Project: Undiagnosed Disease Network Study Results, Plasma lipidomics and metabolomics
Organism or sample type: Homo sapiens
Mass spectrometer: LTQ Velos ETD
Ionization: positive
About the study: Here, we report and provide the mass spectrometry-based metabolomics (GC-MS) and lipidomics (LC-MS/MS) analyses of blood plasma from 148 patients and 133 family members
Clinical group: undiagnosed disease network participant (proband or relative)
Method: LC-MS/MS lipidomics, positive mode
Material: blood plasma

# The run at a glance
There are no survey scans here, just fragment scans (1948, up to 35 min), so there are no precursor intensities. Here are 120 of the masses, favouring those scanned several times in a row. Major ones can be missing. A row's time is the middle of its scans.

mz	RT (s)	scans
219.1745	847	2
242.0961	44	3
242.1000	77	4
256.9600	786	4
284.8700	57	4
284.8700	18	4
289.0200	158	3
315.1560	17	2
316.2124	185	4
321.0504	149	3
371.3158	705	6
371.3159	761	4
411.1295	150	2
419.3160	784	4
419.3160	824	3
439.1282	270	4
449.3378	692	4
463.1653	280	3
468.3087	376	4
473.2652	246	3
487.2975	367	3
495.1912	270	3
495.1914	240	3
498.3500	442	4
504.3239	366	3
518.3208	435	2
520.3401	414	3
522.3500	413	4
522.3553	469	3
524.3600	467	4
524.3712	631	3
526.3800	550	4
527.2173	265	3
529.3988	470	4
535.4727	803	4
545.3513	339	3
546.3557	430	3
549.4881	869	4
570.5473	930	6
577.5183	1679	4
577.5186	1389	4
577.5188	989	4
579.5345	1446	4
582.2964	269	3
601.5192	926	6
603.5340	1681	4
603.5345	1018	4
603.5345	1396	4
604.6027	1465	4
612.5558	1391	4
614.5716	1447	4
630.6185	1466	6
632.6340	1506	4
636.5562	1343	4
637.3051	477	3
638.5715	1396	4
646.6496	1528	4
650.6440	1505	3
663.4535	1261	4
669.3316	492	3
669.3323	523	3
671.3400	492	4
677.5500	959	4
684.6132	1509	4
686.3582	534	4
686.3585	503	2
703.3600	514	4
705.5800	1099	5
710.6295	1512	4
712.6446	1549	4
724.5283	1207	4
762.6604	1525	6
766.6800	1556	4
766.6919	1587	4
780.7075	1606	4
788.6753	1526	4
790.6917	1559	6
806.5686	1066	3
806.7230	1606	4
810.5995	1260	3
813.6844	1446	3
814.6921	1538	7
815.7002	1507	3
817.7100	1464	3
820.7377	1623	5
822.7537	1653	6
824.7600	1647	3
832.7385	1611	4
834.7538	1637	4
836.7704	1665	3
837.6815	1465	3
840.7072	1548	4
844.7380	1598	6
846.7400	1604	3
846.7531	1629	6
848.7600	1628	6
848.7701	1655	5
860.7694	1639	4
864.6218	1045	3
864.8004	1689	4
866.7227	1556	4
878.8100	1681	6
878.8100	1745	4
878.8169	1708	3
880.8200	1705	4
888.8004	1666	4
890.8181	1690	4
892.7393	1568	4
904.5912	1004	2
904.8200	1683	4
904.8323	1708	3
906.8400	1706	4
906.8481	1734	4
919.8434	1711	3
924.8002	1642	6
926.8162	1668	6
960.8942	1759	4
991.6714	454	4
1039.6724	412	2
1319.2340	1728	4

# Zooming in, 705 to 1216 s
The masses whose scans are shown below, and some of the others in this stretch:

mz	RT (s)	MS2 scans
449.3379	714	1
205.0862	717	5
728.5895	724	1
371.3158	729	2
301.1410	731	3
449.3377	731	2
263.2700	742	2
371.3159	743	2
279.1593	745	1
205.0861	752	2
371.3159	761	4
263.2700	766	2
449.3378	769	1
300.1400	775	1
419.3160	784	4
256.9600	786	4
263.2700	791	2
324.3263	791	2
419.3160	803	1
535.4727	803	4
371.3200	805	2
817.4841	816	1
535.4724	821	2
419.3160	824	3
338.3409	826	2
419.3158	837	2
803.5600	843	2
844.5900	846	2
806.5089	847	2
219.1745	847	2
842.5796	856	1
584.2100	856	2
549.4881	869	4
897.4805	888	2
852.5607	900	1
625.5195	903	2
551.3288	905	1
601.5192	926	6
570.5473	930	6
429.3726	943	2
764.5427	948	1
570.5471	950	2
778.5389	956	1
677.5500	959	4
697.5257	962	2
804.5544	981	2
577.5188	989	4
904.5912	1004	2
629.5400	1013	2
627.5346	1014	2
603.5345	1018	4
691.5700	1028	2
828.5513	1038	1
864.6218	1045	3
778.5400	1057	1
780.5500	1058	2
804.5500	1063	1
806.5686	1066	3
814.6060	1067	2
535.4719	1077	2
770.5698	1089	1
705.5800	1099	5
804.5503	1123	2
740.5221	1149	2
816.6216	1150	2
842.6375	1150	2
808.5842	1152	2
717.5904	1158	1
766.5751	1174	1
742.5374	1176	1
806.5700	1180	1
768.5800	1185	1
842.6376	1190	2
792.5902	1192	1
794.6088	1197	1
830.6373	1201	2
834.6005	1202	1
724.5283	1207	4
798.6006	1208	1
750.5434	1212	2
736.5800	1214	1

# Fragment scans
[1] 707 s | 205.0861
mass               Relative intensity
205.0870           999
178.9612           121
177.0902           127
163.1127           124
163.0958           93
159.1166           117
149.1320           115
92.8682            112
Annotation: Best ion formula, uncertain: C12H13O3+. A better scan would help confirm this.

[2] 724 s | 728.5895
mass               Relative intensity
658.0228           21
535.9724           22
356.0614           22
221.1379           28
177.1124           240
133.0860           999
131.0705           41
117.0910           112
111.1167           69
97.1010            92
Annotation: [M+NH4]+ of C38H78O11; a weak lead is CCCCCCCCCCCCCCCCCCOCCOCCOCCOCCOCCOCCOCCOCCOCCOCCO or something close to it. Class: Organooxygen compounds.
Peak assignments:
  131.0705 = C6H11O3+
  117.0910 = C6H13O2+
  111.1167 = C8H15+
  97.1010 = C7H13+

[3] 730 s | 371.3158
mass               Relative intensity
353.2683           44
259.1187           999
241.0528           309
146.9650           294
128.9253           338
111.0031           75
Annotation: Composition C22H43O4+; not identified further. A better scan would help confirm this. Much of the strong signal is not assigned to this ion.

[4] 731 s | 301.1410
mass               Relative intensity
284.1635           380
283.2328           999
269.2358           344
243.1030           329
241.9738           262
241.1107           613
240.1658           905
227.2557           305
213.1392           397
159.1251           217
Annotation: Best ion formula, uncertain: C16H22NaO4+. Much of the strong signal is not assigned to this ion.

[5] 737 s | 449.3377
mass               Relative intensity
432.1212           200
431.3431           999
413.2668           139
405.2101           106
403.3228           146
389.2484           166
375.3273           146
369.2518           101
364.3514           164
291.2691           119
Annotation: Best ion formula, uncertain: C26H45N2O4+. A better scan would help confirm this. Much of the strong signal is not assigned to this ion.

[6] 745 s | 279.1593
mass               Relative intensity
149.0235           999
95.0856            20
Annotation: C16H23O4+; most likely C16H22O4 as [M+H]+. No structure assigned.
Peak assignments:
  149.0235 = C8H5O3+
Structure candidates for C16H22O4 [M+H]+, most likely first:
  Dibutyl phthalate, CCCCOC(=O)c1ccccc1C(=O)OCCCC (0.23)
  Diisobutyl phthalate, CC(C)COC(=O)c1ccccc1C(=O)OCC(C)C (0.08)
  Octyl hydrogen phthalate, CCCCCCCCOC(=O)c1ccccc1C(=O)O (0.06)
  not listed (0.63)

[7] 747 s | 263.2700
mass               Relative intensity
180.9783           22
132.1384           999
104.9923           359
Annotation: Best ion formula, uncertain: C14H35N2O2+. A better scan would help confirm this.
Peak assignments:
  132.1384 = C7H18NO+

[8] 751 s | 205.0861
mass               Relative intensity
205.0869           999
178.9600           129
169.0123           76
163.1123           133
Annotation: Best ion formula, uncertain: C12H13O3+. A better scan would help confirm this.

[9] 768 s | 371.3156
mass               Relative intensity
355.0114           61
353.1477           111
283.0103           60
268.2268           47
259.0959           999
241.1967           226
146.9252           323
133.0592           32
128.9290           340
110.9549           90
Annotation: Composition C22H43O4+; not identified further. A better scan would help confirm this. Much of the strong signal is not assigned to this ion.

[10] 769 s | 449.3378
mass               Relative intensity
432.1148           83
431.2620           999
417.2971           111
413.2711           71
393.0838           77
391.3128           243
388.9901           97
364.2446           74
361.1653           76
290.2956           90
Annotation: Best ion formula, uncertain: C26H45N2O4+. A better scan would help confirm this. Much of the strong signal is not assigned to this ion.

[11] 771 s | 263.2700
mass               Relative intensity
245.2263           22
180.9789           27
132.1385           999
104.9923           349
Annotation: Best ion formula, uncertain: C14H35N2O2+. A better scan would help confirm this.
Peak assignments:
  132.1385 = C7H18NO+

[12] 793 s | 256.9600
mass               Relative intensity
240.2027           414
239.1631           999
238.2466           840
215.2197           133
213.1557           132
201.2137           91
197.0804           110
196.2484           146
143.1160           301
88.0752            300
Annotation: Likely inorganic or metal-containing ion. A better scan would help confirm this.

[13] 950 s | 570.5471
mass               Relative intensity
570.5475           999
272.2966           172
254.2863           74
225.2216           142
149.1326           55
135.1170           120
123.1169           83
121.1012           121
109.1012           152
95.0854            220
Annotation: Fragments with one fitting formula: 149.1326 C11H17+, 135.1170 C10H15+, 123.1169 C9H15+, 121.1012 C9H13+, 109.1012 C8H13+, 95.0854 C7H11+.

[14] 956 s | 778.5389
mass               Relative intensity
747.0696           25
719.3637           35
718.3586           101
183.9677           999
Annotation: Best ion formula, uncertain: C44H77NO8P+. A better scan would help confirm this. Much of the strong signal is not assigned to this ion.

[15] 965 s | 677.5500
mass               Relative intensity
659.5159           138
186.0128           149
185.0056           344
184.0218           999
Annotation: Best ion formula, uncertain: C37H76N2O6P+. The selected precursor is its M+2 isotope peak.

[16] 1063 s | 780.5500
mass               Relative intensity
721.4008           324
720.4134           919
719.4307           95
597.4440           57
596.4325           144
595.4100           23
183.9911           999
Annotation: Best ion formula, uncertain: C44H79NO8P+. A better scan would help confirm this. Much of the strong signal is not assigned to this ion.

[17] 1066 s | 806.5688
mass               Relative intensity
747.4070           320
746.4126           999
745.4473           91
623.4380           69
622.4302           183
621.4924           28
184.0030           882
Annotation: Best ion formula, uncertain: C46H81NO8P+. A better scan would help confirm this. Much of the strong signal is not assigned to this ion.

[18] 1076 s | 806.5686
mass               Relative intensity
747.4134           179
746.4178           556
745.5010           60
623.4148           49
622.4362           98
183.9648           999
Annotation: C46H81NO8P+; most likely C46H80NO8P as [M+H]+. No structure assigned.
Peak assignments:
  183.9648 = C2H3NO7P+

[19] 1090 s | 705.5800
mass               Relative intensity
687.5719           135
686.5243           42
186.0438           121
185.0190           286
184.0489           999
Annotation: Best ion formula, uncertain: C40H82O7P+. A better scan would help confirm this.
Peak assignments:
  687.5719 = C40H80O6P+ (H2O lost)
  186.0438 = C8H11O3P+•

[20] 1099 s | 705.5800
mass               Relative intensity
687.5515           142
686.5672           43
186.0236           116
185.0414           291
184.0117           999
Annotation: Best ion formula, uncertain: C40H82O7P+. A better scan would help confirm this.

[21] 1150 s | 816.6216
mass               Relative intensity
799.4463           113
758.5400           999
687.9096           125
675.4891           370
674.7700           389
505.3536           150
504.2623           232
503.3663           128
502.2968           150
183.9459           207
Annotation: Best ion formula, uncertain: C44H87N3O8P+. This ion alone may not settle the call.

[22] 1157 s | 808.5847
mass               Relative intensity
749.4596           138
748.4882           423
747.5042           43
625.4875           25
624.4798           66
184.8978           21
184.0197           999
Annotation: Composition C46H83NO8P+; not identified further. A better scan would help confirm this.

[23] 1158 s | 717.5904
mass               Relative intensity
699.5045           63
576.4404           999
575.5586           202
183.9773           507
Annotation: Best ion formula, uncertain: C40H82N2O6P+.
Peak assignments:
  576.4404 = C31H63NO6P+

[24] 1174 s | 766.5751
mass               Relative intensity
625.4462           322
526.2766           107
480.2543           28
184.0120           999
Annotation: Best ion formula, uncertain: C44H81NO7P+. A better scan would help confirm this.

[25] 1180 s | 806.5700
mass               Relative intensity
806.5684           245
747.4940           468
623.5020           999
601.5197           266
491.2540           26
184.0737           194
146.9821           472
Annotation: Probably PC 36:3, C44H82NO8P, as [M+Na]+.
Peak assignments:
  806.5684 = C44H82NNaO8P+ precursor
  747.4940 = C41H73NaO8P+ (C3H9N lost)
  146.9821 = C2H5NaO4P+

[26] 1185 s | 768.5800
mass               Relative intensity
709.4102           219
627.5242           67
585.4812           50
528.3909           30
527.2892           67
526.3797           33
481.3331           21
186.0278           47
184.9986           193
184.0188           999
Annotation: Best ion formula, uncertain: C44H81NO7P+. The selected precursor is its M+2 isotope peak.

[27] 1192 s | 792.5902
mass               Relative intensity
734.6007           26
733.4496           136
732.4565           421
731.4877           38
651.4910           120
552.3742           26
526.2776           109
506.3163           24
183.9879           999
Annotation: Best ion formula, uncertain: C46H83NO7P+.

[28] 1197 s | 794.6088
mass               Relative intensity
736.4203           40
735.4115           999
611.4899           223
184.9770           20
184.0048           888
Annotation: Best ion formula, uncertain: C46H85NO7P+. A better scan would help confirm this. Much of the strong signal is not assigned to this ion.

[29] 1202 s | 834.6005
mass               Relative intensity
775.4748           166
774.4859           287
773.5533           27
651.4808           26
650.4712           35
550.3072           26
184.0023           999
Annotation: Best ion formula, uncertain: C48H85NO8P+. A better scan would help confirm this.

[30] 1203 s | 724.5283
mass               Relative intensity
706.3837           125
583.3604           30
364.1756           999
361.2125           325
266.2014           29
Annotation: Best ion formula, uncertain: C41H75NO7P+. A better scan would help confirm this.

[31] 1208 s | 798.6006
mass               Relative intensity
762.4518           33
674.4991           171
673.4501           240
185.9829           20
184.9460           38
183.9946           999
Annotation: C45H85NO8P+; most likely C45H84NO8P as [M+H]+. No structure assigned. A better scan would help confirm this.

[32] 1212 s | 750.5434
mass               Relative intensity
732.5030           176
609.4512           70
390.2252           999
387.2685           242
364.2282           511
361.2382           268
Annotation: Best ion formula, uncertain: C43H77NO7P+. A better scan would help confirm this.

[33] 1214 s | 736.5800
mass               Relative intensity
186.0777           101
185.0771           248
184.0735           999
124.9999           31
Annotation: Tentatively the lipid PC O-32:0;O (C40H82NO8P, [M+H]+).
Peak assignments:
  184.0735 = C5H15NO4P+

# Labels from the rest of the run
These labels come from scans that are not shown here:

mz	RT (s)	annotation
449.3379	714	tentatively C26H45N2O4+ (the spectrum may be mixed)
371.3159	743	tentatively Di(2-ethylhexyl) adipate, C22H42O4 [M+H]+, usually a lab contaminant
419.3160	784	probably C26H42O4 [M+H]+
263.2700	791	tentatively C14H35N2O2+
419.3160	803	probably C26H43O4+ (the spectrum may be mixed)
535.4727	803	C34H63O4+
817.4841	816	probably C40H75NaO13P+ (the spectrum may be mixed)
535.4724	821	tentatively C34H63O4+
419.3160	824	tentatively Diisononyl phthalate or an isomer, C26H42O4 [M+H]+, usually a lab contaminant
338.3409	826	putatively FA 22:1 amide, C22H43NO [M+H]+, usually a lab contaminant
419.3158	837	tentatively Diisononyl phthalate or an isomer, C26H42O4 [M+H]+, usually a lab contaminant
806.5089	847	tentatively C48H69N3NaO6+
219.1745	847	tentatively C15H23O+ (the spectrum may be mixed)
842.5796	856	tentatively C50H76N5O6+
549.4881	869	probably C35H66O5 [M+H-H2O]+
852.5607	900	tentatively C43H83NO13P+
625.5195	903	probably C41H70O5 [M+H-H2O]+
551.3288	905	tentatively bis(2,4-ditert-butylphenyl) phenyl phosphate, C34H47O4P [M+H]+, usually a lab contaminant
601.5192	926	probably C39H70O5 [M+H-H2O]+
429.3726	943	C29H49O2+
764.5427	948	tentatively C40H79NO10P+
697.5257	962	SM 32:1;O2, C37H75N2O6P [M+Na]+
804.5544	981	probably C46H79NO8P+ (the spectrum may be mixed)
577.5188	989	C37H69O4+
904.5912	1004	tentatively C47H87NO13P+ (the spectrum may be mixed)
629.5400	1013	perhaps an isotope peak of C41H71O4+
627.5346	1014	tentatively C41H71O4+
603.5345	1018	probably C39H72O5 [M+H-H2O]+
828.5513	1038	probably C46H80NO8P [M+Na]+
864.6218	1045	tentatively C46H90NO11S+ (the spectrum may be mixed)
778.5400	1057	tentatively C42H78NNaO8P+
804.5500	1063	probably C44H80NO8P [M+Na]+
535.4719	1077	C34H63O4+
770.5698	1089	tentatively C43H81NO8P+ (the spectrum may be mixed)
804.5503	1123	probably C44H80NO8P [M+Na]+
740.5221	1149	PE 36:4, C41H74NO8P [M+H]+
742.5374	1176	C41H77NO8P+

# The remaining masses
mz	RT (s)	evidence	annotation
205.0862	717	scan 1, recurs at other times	tentatively C12H13O3+ (perhaps background, or a peak's tail)
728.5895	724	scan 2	tentatively CCCCCCCCCCCCCCCCCCOCCOCCOCCOCCOCCOCCOCCOCCOCCOCCO or an isomer, C38H78O11 [M+NH4]+, usually a lab contaminant
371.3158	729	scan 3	probably C22H43O4+ (the spectrum may be mixed)
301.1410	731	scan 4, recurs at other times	tentatively C16H22NaO4+ (the spectrum may be mixed) (perhaps background, or a peak's tail)
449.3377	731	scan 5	tentatively C26H45N2O4+ (the spectrum may be mixed)
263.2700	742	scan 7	tentatively C14H35N2O2+
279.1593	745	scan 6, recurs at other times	probably C16H22O4 [M+H]+ (perhaps background, or a peak's tail)
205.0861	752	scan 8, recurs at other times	tentatively C12H13O3+ (perhaps background, or a peak's tail)
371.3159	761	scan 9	probably C22H43O4+ (the spectrum may be mixed)
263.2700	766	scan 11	tentatively C14H35N2O2+
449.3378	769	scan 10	tentatively C26H45N2O4+ (the spectrum may be mixed)
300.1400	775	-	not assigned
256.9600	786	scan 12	probably an inorganic or metal-containing ion
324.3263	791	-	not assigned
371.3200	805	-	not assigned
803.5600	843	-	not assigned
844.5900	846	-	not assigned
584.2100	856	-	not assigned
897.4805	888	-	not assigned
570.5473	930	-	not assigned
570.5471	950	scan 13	not assigned
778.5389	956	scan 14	tentatively C44H77NO8P+ (the spectrum may be mixed)
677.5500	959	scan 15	perhaps an isotope peak of C37H76N2O6P+
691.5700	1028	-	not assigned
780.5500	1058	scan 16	tentatively C44H79NO8P+ (the spectrum may be mixed)
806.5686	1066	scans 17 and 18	probably C46H80NO8P [M+H]+
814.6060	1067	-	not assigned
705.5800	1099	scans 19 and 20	tentatively C40H82O7P+
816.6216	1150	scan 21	tentatively C44H87N3O8P+
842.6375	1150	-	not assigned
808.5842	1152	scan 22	probably C46H83NO8P+
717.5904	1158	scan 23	tentatively C40H82N2O6P+
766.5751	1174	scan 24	tentatively C44H81NO7P+
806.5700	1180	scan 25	likely PC 36:3, C44H82NO8P [M+Na]+
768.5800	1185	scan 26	perhaps an isotope peak of C44H81NO7P+
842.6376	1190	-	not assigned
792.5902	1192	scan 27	tentatively C46H83NO7P+
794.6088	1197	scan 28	tentatively C46H85NO7P+ (the spectrum may be mixed)
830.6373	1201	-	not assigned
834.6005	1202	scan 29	tentatively C48H85NO8P+
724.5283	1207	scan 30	tentatively C41H75NO7P+
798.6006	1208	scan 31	probably C45H84NO8P [M+H]+
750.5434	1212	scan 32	tentatively C43H77NO7P+
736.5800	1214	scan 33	tentatively PC O-32:0;O, C40H82NO8P [M+H]+